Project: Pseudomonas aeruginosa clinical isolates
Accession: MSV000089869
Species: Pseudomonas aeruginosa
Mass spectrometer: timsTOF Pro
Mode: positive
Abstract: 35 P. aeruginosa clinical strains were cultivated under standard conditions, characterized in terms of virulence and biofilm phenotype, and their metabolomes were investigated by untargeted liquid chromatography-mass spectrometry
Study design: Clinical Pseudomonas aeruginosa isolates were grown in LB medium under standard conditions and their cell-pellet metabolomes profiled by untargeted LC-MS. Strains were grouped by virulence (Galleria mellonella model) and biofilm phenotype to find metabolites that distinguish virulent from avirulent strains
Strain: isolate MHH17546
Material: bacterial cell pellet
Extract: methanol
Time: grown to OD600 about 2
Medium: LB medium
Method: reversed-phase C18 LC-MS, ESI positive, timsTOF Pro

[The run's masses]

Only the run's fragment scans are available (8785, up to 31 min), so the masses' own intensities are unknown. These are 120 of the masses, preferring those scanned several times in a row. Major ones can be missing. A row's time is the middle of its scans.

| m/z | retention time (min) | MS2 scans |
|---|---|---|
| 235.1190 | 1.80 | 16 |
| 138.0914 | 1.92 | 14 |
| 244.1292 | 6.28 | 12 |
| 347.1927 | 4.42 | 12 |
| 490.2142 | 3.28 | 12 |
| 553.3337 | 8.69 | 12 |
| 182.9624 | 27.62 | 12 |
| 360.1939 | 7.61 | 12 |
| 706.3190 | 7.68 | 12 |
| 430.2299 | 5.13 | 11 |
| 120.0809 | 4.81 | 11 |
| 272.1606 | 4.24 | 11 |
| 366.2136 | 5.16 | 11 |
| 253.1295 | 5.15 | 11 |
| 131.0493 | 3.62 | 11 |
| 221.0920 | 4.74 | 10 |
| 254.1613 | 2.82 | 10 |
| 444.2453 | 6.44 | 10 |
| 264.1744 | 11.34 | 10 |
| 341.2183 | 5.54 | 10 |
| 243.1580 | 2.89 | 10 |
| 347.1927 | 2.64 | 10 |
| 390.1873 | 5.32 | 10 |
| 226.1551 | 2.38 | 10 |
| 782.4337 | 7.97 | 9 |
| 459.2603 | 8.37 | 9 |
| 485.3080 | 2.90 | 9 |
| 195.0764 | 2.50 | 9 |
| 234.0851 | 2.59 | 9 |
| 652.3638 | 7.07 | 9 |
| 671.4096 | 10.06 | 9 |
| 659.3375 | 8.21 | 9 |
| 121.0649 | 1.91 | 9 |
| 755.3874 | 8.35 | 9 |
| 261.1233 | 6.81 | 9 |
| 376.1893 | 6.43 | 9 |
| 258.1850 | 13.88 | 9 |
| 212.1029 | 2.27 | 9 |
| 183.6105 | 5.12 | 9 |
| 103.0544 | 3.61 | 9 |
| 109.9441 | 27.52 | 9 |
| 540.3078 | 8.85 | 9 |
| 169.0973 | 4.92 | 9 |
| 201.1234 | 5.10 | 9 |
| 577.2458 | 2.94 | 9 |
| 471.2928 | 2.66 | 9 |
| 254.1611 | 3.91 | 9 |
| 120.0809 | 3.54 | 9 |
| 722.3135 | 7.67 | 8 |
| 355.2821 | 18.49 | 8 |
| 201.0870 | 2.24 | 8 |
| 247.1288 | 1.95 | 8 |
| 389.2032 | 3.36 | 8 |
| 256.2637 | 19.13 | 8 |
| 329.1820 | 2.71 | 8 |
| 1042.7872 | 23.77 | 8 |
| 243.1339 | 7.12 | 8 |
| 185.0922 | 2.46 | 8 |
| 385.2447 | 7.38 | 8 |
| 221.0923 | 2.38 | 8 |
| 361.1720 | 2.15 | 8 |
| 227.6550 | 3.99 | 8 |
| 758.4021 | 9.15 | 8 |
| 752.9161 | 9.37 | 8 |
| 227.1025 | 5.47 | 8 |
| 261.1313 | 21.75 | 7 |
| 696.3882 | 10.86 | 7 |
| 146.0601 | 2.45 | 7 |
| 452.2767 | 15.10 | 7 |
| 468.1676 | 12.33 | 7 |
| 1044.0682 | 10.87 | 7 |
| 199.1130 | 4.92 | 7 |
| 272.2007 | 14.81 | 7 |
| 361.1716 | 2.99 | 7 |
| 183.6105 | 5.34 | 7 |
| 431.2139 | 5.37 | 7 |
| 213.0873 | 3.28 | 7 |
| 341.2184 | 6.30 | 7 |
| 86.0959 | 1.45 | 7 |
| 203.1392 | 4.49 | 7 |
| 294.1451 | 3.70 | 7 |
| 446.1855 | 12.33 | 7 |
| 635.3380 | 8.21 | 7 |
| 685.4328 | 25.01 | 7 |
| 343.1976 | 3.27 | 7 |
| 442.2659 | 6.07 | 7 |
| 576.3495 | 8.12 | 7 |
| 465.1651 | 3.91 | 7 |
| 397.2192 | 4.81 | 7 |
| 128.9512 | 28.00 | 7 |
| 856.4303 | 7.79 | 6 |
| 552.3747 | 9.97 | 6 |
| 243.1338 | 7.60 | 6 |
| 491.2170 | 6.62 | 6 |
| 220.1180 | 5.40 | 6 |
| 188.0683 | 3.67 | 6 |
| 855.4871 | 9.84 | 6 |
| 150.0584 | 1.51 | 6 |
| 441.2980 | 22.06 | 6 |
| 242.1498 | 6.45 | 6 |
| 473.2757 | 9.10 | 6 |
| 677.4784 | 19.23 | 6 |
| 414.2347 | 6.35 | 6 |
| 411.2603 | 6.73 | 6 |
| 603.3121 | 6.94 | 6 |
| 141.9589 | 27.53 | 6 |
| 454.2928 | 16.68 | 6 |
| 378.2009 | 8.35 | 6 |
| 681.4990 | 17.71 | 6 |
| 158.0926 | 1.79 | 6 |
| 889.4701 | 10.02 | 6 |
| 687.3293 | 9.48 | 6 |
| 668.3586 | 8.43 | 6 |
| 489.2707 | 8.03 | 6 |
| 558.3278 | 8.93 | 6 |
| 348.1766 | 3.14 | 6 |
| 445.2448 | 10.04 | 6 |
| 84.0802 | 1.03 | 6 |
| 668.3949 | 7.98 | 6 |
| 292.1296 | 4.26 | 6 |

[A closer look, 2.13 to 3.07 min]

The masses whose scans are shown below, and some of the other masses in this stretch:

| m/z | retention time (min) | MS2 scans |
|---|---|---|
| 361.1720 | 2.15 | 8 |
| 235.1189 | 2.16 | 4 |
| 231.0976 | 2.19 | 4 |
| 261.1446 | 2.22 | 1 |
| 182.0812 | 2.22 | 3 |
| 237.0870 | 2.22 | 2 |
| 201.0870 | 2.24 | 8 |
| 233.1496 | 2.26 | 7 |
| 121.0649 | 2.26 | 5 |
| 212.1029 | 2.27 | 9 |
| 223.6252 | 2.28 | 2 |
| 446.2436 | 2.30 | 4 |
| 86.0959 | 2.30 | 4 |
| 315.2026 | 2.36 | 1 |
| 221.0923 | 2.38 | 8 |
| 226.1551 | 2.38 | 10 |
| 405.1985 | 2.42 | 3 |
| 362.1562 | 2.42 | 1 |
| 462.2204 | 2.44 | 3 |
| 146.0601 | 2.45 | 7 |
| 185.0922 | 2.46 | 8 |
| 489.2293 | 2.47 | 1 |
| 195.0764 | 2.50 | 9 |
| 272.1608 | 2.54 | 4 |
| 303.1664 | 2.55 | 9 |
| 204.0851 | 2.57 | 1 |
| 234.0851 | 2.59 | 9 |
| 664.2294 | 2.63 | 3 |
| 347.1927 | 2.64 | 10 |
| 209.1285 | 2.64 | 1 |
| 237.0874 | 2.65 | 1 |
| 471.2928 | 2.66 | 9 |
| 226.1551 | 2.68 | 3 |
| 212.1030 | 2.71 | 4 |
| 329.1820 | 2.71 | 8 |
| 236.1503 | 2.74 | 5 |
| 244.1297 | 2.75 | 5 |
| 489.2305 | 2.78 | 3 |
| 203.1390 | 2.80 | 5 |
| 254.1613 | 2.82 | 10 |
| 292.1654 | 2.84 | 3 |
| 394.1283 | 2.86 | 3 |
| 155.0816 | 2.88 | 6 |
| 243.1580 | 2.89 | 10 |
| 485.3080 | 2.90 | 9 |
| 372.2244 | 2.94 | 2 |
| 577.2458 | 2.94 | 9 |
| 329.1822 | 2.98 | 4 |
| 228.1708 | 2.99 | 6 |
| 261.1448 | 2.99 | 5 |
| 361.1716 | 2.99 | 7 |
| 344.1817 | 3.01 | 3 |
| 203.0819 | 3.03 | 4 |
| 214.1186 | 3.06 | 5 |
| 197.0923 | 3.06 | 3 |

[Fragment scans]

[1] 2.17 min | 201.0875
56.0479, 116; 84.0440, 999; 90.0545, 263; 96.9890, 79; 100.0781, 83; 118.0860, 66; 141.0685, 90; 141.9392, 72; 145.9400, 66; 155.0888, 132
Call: Ion formula probably C8H13N2O4+. Likely class: Carboxylic acids and derivatives.
Assigned peaks:
  84.0440 C4H6NO+
  90.0545 C3H8NO2+
  118.0860 C5H12NO2+ loss of C3HNO2

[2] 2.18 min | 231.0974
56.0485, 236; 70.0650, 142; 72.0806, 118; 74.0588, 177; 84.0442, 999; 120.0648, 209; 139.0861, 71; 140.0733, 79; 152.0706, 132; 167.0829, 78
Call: Ion formula C9H15N2O5+; adduct and structure open. Likely class: Carboxylic acids and derivatives. This scan alone may not settle the call.
Assigned peaks:
  56.0485 C3H6N+
  70.0650 C4H8N+
  72.0806 C4H10N+
  84.0442 C4H6NO+
  120.0648 C4H10NO3+
  139.0861 C7H11N2O+ loss of C2H4O4
  152.0706 C8H10NO2+ loss of CH5NO3
Ranked candidates:
  CC(O)C(NC(=O)C1CCC(=O)N1)C(=O)O as [M+H]+, p=0.31
  Glu-Thr, CC(O)C(NC(=O)C(N)CCC(=O)O)C(=O)O as [M+H-H2O]+, p=0.03
  not listed, p=0.66

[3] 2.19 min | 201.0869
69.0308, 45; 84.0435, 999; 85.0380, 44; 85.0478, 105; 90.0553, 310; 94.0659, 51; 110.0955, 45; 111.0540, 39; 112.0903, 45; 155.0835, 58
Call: Ion formula C8H13N2O4+; adduct and structure open. This scan alone may not settle the call.
Assigned peaks:
  84.0435 C4H6NO+
  90.0553 C3H8NO2+
  94.0659 C6H8N+
  110.0955 C7H12N+ loss of CHNO4
Ranked candidates:
  2-[[(2S)-5-oxopyrrolidine-2-carbonyl]amino]propanoic acid, CC(NC(=O)C1CCC(=O)N1)C(=O)O as [M+H]+, p=0.24
  Alanine glutamate, CC(N)C(=O)NC(CCC(=O)O)C(=O)O as [M+H-H2O]+, p=0.03
  not listed, p=0.73

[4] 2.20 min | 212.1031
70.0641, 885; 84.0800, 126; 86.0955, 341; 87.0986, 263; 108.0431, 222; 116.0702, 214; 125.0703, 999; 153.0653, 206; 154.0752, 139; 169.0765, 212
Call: Ion formula C9H14N3O3+; adduct and structure open. This scan alone may not settle the call.

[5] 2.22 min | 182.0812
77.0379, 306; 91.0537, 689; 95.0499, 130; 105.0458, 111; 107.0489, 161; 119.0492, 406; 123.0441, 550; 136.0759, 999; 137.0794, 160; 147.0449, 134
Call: [M+H]+ of C9H11NO3, probably Tyrosine, NC(Cc1ccc(O)cc1)C(=O)O. Likely class: Carboxylic acids and derivatives.
Assigned peaks:
  77.0379 C6H5+ phenyl
  91.0537 C7H7+ benzyl/tropylium
  95.0499 C6H7O+ (piece *c1ccc(O)cc1)
  107.0489 C7H7O+ hydroxybenzyl
  119.0492 C8H7O+ loss of CH5NO2
  123.0441 C7H7O2+ loss of C2H5NO
  136.0759 C8H10NO+ tyrosine immonium
  147.0449 C9H7O2+ loss of H2O + NH3
Ranked candidates for C9H11NO3 [M+H]+:
  Tyrosine, NC(Cc1ccc(O)cc1)C(=O)O, p=0.76
  not listed, p=0.24

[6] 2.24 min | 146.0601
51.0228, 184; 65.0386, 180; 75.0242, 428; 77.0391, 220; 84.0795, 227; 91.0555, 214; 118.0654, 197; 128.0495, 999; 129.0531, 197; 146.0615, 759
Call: Ion formula C9H8NO+; adduct and structure open. May be an in-source fragment.

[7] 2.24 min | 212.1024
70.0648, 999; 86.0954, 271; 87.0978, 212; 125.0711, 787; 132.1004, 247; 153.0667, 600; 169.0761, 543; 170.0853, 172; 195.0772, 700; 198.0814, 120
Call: C9H14N3O3+; most likely C9H13N3O3 as [M+H]+. No structure assigned. Likely class: Carboxylic acids and derivatives. This scan alone may not settle the call.
Assigned peaks:
  70.0648 C4H8N+
  125.0711 C6H9N2O+ loss of C3H5NO2
  153.0667 C7H9N2O2+ loss of C2H5NO
  195.0772 C9H11N2O3+ loss of NH3
Ranked candidates for C9H13N3O3 [M+H]+:
  NC(=O)CC1NC(=O)C2CCCN2C1=O (in silico), p=0.10
  not listed, p=0.90

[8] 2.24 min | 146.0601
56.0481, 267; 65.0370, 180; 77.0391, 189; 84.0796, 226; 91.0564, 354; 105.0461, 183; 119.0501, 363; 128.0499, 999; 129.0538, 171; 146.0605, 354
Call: Ion formula C9H8NO+; adduct and structure open. This scan alone may not settle the call.

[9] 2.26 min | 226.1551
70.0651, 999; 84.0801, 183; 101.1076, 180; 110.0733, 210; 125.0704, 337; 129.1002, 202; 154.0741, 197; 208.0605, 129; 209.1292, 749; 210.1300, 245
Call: Ion formula probably C11H20N3O2+.
Assigned peaks:
  70.0651 C4H8N+
  84.0801 C5H10N+
  101.1076 C5H13N2+
  125.0704 C6H9N2O+
  154.0741 C7H10N2O2+•
  209.1292 C11H17N2O2+ loss of NH3

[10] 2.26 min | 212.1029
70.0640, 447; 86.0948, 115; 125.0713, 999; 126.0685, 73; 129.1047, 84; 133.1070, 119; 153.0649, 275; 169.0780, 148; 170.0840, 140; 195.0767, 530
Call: C9H14N3O3+; most likely C9H13N3O3 as [M+H]+. No structure assigned. Likely class: Carboxylic acids and derivatives. This scan alone may not settle the call.
Assigned peaks:
  125.0713 C6H9N2O+ loss of C3H5NO2
  153.0649 C7H9N2O2+ loss of C2H5NO
  195.0767 C9H11N2O3+ loss of NH3
Ranked candidates for C9H13N3O3 [M+H]+:
  NC(=O)CC1NC(=O)C2CCCN2C1=O (in silico), p=0.12
  not listed, p=0.88

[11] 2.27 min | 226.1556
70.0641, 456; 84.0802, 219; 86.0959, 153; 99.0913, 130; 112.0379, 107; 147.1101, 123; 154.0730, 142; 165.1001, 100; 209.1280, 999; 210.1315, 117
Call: C11H20N3O2+; most likely C11H19N3O2 as [M+H]+. No structure assigned. Likely class: Carboxylic acids and derivatives. This scan alone may not settle the call.
Assigned peaks:
  84.0802 C5H10N+
  86.0959 C5H12N+
  99.0913 C5H11N2+
  154.0730 C7H10N2O2+•
  209.1280 C11H17N2O2+ loss of NH3

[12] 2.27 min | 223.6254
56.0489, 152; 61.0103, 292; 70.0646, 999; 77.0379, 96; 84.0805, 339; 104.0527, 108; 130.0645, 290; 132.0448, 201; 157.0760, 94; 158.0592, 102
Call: No confident formula. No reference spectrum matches.

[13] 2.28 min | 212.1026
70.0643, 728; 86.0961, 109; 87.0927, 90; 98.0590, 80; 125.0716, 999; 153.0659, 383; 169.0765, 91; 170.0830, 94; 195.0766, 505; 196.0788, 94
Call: C9H14N3O3+; most likely C9H13N3O3 as [M+H]+. No structure assigned. Likely class: Carboxylic acids and derivatives. This scan alone may not settle the call.
Assigned peaks:
  70.0643 C4H8N+
  86.0961 C5H12N+
  87.0927 C4H11N2+
  125.0716 C6H9N2O+ loss of C3H5NO2
  153.0659 C7H9N2O2+ loss of C2H5NO
  195.0766 C9H11N2O3+ loss of NH3
Ranked candidates for C9H13N3O3 [M+H]+:
  NC(=O)CC1NC(=O)C2CCCN2C1=O (in silico), p=0.12
  not listed, p=0.88

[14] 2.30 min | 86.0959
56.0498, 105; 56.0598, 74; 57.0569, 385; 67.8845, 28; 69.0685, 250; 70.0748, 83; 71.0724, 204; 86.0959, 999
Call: C5H12N+; most likely C5H11N as [M+H]+. No structure assigned.
Assigned peaks:
  56.0498 C3H6N+ loss of C2H6
  86.0959 C5H12N+ precursor
Ranked candidates for C5H11N [M+H]+:
  pentan-2-imine, CCCC(C)=N, p=0.11
  2-methylbutan-1-imine, CCC(C)C=N, p=0.07
  not listed, p=0.82

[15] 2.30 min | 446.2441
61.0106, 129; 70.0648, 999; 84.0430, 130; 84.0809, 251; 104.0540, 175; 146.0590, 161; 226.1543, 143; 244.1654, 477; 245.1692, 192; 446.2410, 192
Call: C19H36N5O5S+; most likely C19H35N5O5S as [M+H]+. No structure assigned. Likely class: Polypeptides.
Assigned peaks:
  61.0106 C2H5S+
  70.0648 C4H8N+
  84.0809 C5H10N+
  146.0590 C7H6N4+•
  226.1543 C11H20N3O2+
  244.1654 C11H22N3O3+
  446.2410 C19H36N5O5S+ precursor
Ranked candidates for C19H35N5O5S [M+H]+:
  CSCCC(N)C(=O)NC(C)C(=O)N1CCCC1C(=O)NC(CCCCN)C(=O)O (in silico), p=0.23
  not listed, p=0.77

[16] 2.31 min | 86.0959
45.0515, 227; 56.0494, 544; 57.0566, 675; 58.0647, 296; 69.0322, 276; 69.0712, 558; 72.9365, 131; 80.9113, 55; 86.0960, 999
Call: Mass differences fit C2H4 to 58.0647. Fragments with one fitting formula: 58.0647 C3H8N+, 56.0494 C3H6N+. No confident formula. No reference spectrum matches.

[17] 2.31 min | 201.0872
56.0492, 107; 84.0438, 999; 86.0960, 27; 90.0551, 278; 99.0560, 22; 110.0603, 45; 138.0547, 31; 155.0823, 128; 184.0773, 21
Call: Ion formula C8H13N2O4+; adduct and structure open. Likely class: Carboxylic acids and derivatives.
Assigned peaks:
  56.0492 C3H6N+
  84.0438 C4H6NO+
  90.0551 C3H8NO2+
  110.0603 C6H8NO+ loss of C2H5NO3
  155.0823 C7H11N2O2+ loss of CH2O2
Ranked candidates:
  2-[[(2S)-5-oxopyrrolidine-2-carbonyl]amino]propanoic acid, CC(NC(=O)C1CCC(=O)N1)C(=O)O as [M+H]+, p=0.39
  r-glutamyl alanine, CC(NC(=O)C(N)CCC(=O)O)C(=O)O as [M+H-H2O]+, p=0.10
  not listed, p=0.51

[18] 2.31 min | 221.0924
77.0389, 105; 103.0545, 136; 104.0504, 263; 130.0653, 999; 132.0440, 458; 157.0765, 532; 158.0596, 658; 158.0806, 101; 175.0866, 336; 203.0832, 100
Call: C11H13N2O3+; most likely C11H12N2O3 as [M+H]+. No structure assigned. Likely class: Indoles and derivatives.
Assigned peaks:
  77.0389 C6H5+
  103.0545 C8H7+
  104.0504 C7H6N+
  130.0653 C9H8N+ loss of C2H5NO3
  132.0440 C8H6NO+ loss of C3H7NO2
  157.0765 C10H9N2+ loss of CH2O2 + H2O
  158.0596 C10H8NO+ loss of CH5NO2
  175.0866 C10H11N2O+ loss of CH2O2
Ranked candidates for C11H12N2O3 [M+H]+:
  Oxindolylalanine, NC(CC1C(=O)Nc2ccccc21)C(=O)O, p=0.26
  2-amino-3-(3-hydroxyindol-3-yl)propanoic acid, NC(CC1(O)C=Nc2ccccc21)C(=O)O, p=0.05
  2-(3-amino-2-oxo-3,4-dihydro-1H-quinolin-4-yl)acetic acid, NC1C(=O)Nc2ccccc2C1CC(=O)O, p=0.04
  NC1CC2(O)C(O)c3ccccc3N2C1=O (in silico), p=0.03
  not listed, p=0.62

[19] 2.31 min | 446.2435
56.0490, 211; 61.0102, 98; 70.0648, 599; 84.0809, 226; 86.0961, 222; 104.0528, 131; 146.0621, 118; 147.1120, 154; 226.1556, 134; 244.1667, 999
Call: C19H36N5O5S+; most likely C19H35N5O5S as [M+H]+. No structure assigned. Likely class: Polypeptides.
Assigned peaks:
  56.0490 C3H6N+
  61.0102 C2H5S+
  70.0648 C4H8N+
  84.0809 C5H10N+
  86.0961 C5H12N+
  104.0528 C4H10NS+
  147.1120 C6H15N2O2+
  226.1556 C11H20N3O2+
Ranked candidates for C19H35N5O5S [M+H]+:
  CSCCC(N)C(=O)NC(C)C(=O)N1CCCC1C(=O)NC(CCCCN)C(=O)O (in silico), p=0.23
  not listed, p=0.77

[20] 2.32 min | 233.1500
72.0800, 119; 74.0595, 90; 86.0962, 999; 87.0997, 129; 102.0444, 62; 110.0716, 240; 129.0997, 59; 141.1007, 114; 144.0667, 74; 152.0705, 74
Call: C10H21N2O4+; most likely C10H20N2O4 as [M+H]+. No structure assigned. Likely class: Carboxylic acids and derivatives.
Assigned peaks:
  72.0800 C4H10N+
  74.0595 C3H8NO+
  86.0962 C5H12N+
  152.0705 C8H10NO2+

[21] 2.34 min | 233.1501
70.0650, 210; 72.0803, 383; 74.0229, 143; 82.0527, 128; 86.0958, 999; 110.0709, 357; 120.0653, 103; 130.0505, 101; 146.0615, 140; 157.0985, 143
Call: Ion formula probably C10H21N2O4+. Likely class: Carboxylic acids and derivatives.
Assigned peaks:
  70.0650 C4H8N+
  72.0803 C4H10N+
  74.0229 C2H4NO2+
  86.0958 C5H12N+
  120.0653 C4H10NO3+
  130.0505 C5H8NO3+

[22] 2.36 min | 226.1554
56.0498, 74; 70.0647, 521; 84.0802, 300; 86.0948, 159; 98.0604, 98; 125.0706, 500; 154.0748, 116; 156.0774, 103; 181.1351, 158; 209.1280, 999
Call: C11H20N3O2+; most likely C11H19N3O2 as [M+H]+. No structure assigned. Likely class: Carboxylic acids and derivatives.
Assigned peaks:
  56.0498 C3H6N+
  70.0647 C4H8N+
  84.0802 C5H10N+
  98.0604 C5H8NO+
  125.0706 C6H9N2O+
  156.0774 C6H10N3O2+ loss of C5H10
  209.1280 C11H17N2O2+ loss of NH3

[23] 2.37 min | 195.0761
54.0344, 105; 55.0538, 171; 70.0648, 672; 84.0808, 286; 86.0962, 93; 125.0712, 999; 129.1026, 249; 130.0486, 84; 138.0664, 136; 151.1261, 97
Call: C9H11N2O3+; most likely C9H10N2O3 as [M+H]+. No structure assigned.
Assigned peaks:
  54.0344 C3H4N+
  55.0538 C4H7+
  70.0648 C4H8N+
  125.0712 C6H9N2O+ loss of C3H2O2

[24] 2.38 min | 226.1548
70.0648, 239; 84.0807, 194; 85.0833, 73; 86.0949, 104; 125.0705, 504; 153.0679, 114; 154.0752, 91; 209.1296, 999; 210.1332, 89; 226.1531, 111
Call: Ion formula C11H20N3O2+; adduct and structure open. This scan alone may not settle the call.

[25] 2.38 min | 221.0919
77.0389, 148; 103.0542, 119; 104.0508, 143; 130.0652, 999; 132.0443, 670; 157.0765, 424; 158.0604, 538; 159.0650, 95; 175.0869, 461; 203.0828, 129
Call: C11H13N2O3+; most likely C11H12N2O3 as [M+H]+. No structure assigned. Likely class: Indoles and derivatives.
Assigned peaks:
  77.0389 C6H5+
  103.0542 C8H7+
  130.0652 C9H8N+ loss of C2H5NO3
  132.0443 C8H6NO+ loss of C3H7NO2
  157.0765 C10H9N2+ loss of CH2O2 + H2O
  158.0604 C10H8NO+ loss of CH5NO2
  175.0869 C10H11N2O+ loss of CH2O2
Ranked candidates for C11H12N2O3 [M+H]+:
  Oxindolylalanine, NC(CC1C(=O)Nc2ccccc21)C(=O)O, p=0.26
  2-amino-3-(3-hydroxyindol-3-yl)propanoic acid, NC(CC1(O)C=Nc2ccccc21)C(=O)O, p=0.05
  2-(3-amino-2-oxo-3,4-dihydro-1H-quinolin-4-yl)acetic acid, NC1C(=O)Nc2ccccc2C1CC(=O)O, p=0.04
  NC1CC2(O)C(O)c3ccccc3N2C1=O (in silico), p=0.03
  not listed, p=0.62

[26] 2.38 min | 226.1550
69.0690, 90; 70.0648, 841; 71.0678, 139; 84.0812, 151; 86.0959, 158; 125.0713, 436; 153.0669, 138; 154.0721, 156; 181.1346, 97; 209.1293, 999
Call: C11H20N3O2+; most likely C11H19N3O2 as [M+H]+. No structure assigned. Likely class: Carboxylic acids and derivatives.
Assigned peaks:
  69.0690 C5H9+
  70.0648 C4H8N+
  84.0812 C5H10N+
  86.0959 C5H12N+
  125.0713 C6H9N2O+
  209.1293 C11H17N2O2+ loss of NH3

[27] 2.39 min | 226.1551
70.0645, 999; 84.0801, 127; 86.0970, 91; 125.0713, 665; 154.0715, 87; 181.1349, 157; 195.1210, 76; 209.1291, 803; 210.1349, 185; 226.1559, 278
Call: C11H20N3O2+; most likely C11H19N3O2 as [M+H]+. No structure assigned. Likely class: Carboxylic acids and derivatives.
Assigned peaks:
  70.0645 C4H8N+
  84.0801 C5H10N+
  86.0970 C5H12N+
  125.0713 C6H9N2O+
  209.1291 C11H17N2O2+ loss of NH3
  226.1559 C11H20N3O2+ precursor

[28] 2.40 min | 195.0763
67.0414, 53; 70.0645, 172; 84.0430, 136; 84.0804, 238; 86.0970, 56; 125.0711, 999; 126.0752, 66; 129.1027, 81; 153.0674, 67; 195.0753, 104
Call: C9H11N2O3+; most likely C9H10N2O3 as [M+H]+. No structure assigned.
Assigned peaks:
  70.0645 C4H8N+
  125.0711 C6H9N2O+ loss of C3H2O2
  195.0753 C9H11N2O3+ precursor

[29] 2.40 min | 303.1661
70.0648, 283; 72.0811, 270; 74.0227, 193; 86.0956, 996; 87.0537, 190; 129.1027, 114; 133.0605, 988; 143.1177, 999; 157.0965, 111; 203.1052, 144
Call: C12H23N4O5+; most likely C12H22N4O5 as [M+H]+. No structure assigned. Likely class: Polypeptides.
Assigned peaks:
  70.0648 C4H8N+
  72.0811 C4H10N+
  86.0956 C5H12N+
  129.1027 C6H13N2O+
  133.0605 C4H9N2O3+
  143.1177 C7H15N2O+
  157.0965 C7H13N2O2+
  203.1052 C11H13N3O+•
Ranked candidates for C12H22N4O5 [M+H]+:
  Gly-Leu-Asn, CC(C)CC(NC(=O)CN)C(=O)NC(CC(N)=O)C(=O)O, p=0.11
  Gly-Ile-Asn, CCC(C)C(NC(=O)CN)C(=O)NC(CC(N)=O)C(=O)O, p=0.04
  not listed, p=0.85

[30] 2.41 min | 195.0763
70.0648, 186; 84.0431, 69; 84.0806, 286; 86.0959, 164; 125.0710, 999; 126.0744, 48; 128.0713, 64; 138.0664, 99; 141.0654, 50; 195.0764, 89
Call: Ion formula C9H11N2O3+; adduct and structure open.
Assigned peaks:
  70.0648 C4H8N+
  125.0710 C6H9N2O+ loss of C3H2O2
  128.0713 C6H10NO2+ loss of C3HNO
  141.0654 C6H9N2O2+ loss of C3H2O
  195.0764 C9H11N2O3+ precursor

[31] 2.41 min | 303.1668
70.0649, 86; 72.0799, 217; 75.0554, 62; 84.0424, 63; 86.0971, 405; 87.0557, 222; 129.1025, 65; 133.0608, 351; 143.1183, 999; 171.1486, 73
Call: C12H23N4O5+; most likely C12H22N4O5 as [M+H]+. No structure assigned. Likely class: Polypeptides.
Assigned peaks:
  70.0649 C4H8N+
  72.0799 C4H10N+
  75.0554 C2H7N2O+
  86.0971 C5H12N+
  87.0557 C3H7N2O+
  129.1025 C6H13N2O+
  133.0608 C4H9N2O3+
  143.1183 C7H15N2O+
  171.1486 C9H19N2O+
Ranked candidates for C12H22N4O5 [M+H]+:
  Gly-Leu-Asn, CC(C)CC(NC(=O)CN)C(=O)NC(CC(N)=O)C(=O)O, p=0.11
  Gly-Ile-Asn, CCC(C)C(NC(=O)CN)C(=O)NC(CC(N)=O)C(=O)O, p=0.04
  not listed, p=0.85

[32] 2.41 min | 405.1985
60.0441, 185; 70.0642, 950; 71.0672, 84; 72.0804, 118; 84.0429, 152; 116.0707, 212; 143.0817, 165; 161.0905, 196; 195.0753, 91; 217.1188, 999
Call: C16H29N4O8+; most likely C16H28N4O8 as [M+H]+. No structure assigned. Likely class: Polypeptides.
Assigned peaks:
  60.0441 C2H6NO+
  70.0642 C4H8N+
  72.0804 C4H10N+
  116.0707 C5H10NO2+
  143.0817 C6H11N2O2+
  217.1188 C9H17N2O4+
Ranked candidates for C16H28N4O8 [M+H]+:
  CC(O)C(NC(=O)C1CCCN1C(=O)C(NC(=O)C(N)CO)C(C)O)C(=O)O (in silico), p=0.18
  not listed, p=0.82

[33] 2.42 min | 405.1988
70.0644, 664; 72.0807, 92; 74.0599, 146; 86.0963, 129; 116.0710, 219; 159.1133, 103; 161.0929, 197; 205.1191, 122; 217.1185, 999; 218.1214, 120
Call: C16H29N4O8+; most likely C16H28N4O8 as [M+H]+. No structure assigned. Likely class: Polypeptides.
Assigned peaks:
  70.0644 C4H8N+
  72.0807 C4H10N+
  74.0599 C3H8NO+
  86.0963 C5H12N+
  116.0710 C5H10NO2+
  159.1133 C7H15N2O2+
  161.0929 C6H13N2O3+
  205.1191 C8H17N2O4+
  217.1185 C9H17N2O4+
Ranked candidates for C16H28N4O8 [M+H]+:
  CC(O)C(NC(=O)C1CCCN1C(=O)C(NC(=O)C(N)CO)C(C)O)C(=O)O (in silico), p=0.18
  not listed, p=0.82

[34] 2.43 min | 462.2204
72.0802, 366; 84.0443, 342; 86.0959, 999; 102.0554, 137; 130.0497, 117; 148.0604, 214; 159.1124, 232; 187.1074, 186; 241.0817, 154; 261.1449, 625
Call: C18H32N5O9+; most likely C18H31N5O9 as [M+H]+. No structure assigned. This scan alone may not settle the call.
Assigned peaks:
  72.0802 C4H10N+
  84.0443 C4H6NO+
  86.0959 C5H12N+
  102.0554 C4H8NO2+
  130.0497 C5H8NO3+
  148.0604 C5H10NO4+
  159.1124 C7H15N2O2+
  187.1074 C8H15N2O3+
  241.0817 C10H13N2O5+
  261.1449 C11H21N2O5+
Ranked candidates for C18H31N5O9 [M+H]+:
  CC(C)C(NC(=O)C(N)CO)C(=O)NC(CCC(=O)O)C(=O)NC(CCC(N)=O)C(=O)O (in silico), p=0.10
  not listed, p=0.90

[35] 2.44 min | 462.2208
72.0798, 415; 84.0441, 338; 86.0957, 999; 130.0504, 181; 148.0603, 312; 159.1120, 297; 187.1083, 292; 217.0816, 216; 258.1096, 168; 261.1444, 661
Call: C18H32N5O9+; most likely C18H31N5O9 as [M+H]+. No structure assigned. This scan alone may not settle the call.
Assigned peaks:
  72.0798 C4H10N+
  84.0441 C4H6NO+
  86.0957 C5H12N+
  130.0504 C5H8NO3+
  148.0603 C5H10NO4+
  159.1120 C7H15N2O2+
  187.1083 C8H15N2O3+
  217.0816 C8H13N2O5+
  258.1096 C12H18O6+•
  261.1444 C11H21N2O5+
Ranked candidates for C18H31N5O9 [M+H]+:
  CC(C)C(NC(=O)C(N)CO)C(=O)NC(CCC(=O)O)C(=O)NC(CCC(N)=O)C(=O)O (in silico), p=0.10
  not listed, p=0.90

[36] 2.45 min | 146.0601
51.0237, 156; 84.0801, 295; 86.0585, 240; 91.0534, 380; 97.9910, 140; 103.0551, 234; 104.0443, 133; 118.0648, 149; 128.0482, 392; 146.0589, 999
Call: Ion formula C9H8NO+; adduct and structure open. This scan alone may not settle the call.

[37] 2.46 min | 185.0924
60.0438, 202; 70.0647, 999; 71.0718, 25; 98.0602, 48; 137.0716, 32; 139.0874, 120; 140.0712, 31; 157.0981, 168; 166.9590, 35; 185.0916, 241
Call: Ion formula C8H13N2O3+; adduct and structure open. Likely class: Carboxylic acids and derivatives.
Assigned peaks:
  60.0438 C2H6NO+
  70.0647 C4H8N+
  98.0602 C5H8NO+ loss of C3H5NO2
  139.0874 C7H11N2O+ loss of CH2O2
  157.0981 C7H13N2O2+ loss of CO
  185.0916 C8H13N2O3+ precursor
Ranked candidates for C8H12N2O3 [M+H]+:
  O=C1NC(CO)C(=O)N2CCCC12, p=0.47
  not listed, p=0.53

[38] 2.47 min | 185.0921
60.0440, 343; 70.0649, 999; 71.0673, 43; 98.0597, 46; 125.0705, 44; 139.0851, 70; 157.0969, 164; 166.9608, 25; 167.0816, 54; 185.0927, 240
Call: Ion formula C8H13N2O3+; adduct and structure open. Likely class: Carboxylic acids and derivatives.
Assigned peaks:
  60.0440 C2H6NO+
  70.0649 C4H8N+
  98.0597 C5H8NO+ loss of C3H5NO2
  125.0705 C6H9N2O+ loss of C2H4O2
  157.0969 C7H13N2O2+ loss of CO
  167.0816 C8H11N2O2+ loss of H2O
  185.0927 C8H13N2O3+ precursor
Ranked candidates for C8H12N2O3 [M+H]+:
  O=C1NC(CO)C(=O)N2CCCC12, p=0.47
  not listed, p=0.53

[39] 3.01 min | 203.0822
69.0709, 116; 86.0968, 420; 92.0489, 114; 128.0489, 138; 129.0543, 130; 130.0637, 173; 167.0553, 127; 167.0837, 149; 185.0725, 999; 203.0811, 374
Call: Ion formula C11H11N2O2+; adduct and structure open. This scan alone may not settle the call.

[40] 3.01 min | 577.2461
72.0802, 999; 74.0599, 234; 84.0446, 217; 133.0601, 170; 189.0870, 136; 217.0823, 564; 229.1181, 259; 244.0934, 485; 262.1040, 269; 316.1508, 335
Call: C22H37N6O12+; most likely C22H36N6O12 as [M+H]+. No structure assigned.
Assigned peaks:
  72.0802 C4H10N+
  74.0599 C3H8NO+
  84.0446 C4H6NO+
  133.0601 C4H9N2O3+
  189.0870 C7H13N2O4+
  217.0823 C8H13N2O5+
  229.1181 C10H17N2O4+
  244.0934 C9H14N3O5+
  262.1040 C9H16N3O6+
  316.1508 C13H22N3O6+
Ranked candidates for C22H36N6O12 [M+H]+:
  CC(C)C(NC(=O)C(CC(=O)O)NC(=O)C(N)C(C)O)C(=O)NC(CCC(=O)O)C(=O)NC(CC(N)=O)C(=O)O (in silico), p=0.10
  not listed, p=0.90

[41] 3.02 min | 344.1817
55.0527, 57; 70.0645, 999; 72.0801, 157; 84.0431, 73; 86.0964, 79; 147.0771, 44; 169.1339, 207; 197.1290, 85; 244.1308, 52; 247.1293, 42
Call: Tentatively Pro-Val-Glu, CC(C)C(NC(=O)C1CCCN1)C(=O)NC(CCC(=O)O)C(=O)O or a related isomer (C15H25N3O6, [M+H]+).
Assigned peaks:
  70.0645 C4H8N+
  72.0801 C4H10N+
  86.0964 C5H12N+
  147.0771 C5H11N2O3+
  169.1339 C9H17N2O+
  197.1290 C10H17N2O2+
  247.1293 C10H19N2O5+ loss of C5H7NO
Ranked candidates for C15H25N3O6 [M+H]+:
  Pro-Val-Glu, CC(C)C(NC(=O)C1CCCN1)C(=O)NC(CCC(=O)O)C(=O)O, p=0.21
  not listed, p=0.79

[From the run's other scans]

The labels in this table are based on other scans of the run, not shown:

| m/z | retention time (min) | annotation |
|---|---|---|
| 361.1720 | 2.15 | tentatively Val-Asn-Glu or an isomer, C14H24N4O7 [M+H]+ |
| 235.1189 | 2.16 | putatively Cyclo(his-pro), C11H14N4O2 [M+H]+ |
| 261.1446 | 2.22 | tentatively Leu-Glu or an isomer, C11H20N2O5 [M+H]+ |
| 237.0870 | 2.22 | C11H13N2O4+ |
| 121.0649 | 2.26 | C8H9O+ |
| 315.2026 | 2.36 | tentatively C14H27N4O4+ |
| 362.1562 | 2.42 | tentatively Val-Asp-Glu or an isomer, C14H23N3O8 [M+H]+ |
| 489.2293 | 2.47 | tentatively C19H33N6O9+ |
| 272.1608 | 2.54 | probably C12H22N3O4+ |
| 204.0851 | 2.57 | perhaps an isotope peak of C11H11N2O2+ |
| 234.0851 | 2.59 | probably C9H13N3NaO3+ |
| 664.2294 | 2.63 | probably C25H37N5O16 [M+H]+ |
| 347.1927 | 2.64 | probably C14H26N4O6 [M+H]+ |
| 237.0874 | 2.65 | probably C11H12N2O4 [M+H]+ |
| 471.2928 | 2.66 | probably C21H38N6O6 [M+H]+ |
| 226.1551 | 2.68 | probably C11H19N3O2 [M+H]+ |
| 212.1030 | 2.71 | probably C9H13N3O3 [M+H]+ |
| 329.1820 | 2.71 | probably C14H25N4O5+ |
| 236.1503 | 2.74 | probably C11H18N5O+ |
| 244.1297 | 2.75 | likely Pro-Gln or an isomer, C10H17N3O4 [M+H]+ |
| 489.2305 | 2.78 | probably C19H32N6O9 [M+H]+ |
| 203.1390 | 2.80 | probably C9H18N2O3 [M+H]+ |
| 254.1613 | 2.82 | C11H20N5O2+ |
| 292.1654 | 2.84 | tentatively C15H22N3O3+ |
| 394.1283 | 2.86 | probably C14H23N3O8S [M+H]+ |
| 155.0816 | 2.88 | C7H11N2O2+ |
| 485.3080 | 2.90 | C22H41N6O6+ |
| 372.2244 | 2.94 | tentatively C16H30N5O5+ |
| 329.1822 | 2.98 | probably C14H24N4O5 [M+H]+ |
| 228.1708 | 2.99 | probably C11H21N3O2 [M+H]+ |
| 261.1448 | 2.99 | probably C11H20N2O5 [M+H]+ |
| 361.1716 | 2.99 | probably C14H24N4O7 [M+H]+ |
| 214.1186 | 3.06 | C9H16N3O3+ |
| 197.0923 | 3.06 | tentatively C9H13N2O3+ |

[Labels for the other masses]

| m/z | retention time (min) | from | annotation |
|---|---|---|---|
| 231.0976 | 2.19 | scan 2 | probably C9H15N2O5+ |
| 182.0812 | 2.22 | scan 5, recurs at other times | likely Tyrosine, C9H11NO3 [M+H]+ (perhaps background, or a peak's tail) |
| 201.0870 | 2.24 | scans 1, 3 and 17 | tentatively C8H13N2O4+ |
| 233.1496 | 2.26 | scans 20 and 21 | probably C10H20N2O4 [M+H]+ |
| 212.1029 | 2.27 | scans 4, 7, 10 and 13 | probably C9H13N3O3 [M+H]+ |
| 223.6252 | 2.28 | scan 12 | unassigned |
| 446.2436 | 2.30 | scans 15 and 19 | probably C19H35N5O5S [M+H]+ |
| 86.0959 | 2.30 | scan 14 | probably C5H11N [M+H]+ |
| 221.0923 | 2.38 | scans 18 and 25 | probably C11H12N2O3 [M+H]+ |
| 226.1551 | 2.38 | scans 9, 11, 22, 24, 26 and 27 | probably C11H19N3O2 [M+H]+ |
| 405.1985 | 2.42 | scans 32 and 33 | probably C16H28N4O8 [M+H]+ |
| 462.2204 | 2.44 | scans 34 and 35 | probably C18H31N5O9 [M+H]+ |
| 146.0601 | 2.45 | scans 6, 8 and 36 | probably C9H8NO+ |
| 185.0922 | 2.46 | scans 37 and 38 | C8H13N2O3+ |
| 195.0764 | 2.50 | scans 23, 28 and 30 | probably C9H10N2O3 [M+H]+ |
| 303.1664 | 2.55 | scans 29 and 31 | probably C12H22N4O5 [M+H]+ |
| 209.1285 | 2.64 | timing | probably [M+H-NH3]+ of the molecule that gives 226.1551 (C11H19N3O2) |
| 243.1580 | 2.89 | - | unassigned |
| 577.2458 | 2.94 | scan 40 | probably C22H36N6O12 [M+H]+ |
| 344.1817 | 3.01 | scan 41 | tentatively Pro-Val-Glu or an isomer, C15H25N3O6 [M+H]+ |
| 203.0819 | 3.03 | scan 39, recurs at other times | probably C11H11N2O2+ (perhaps background, or a peak's tail) |

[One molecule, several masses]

- At 2.68 min, 2 masses probably come from one molecule, C11H19N3O2: 226.1551 [M+H]+ and 209.1285 [M+H-NH3]+.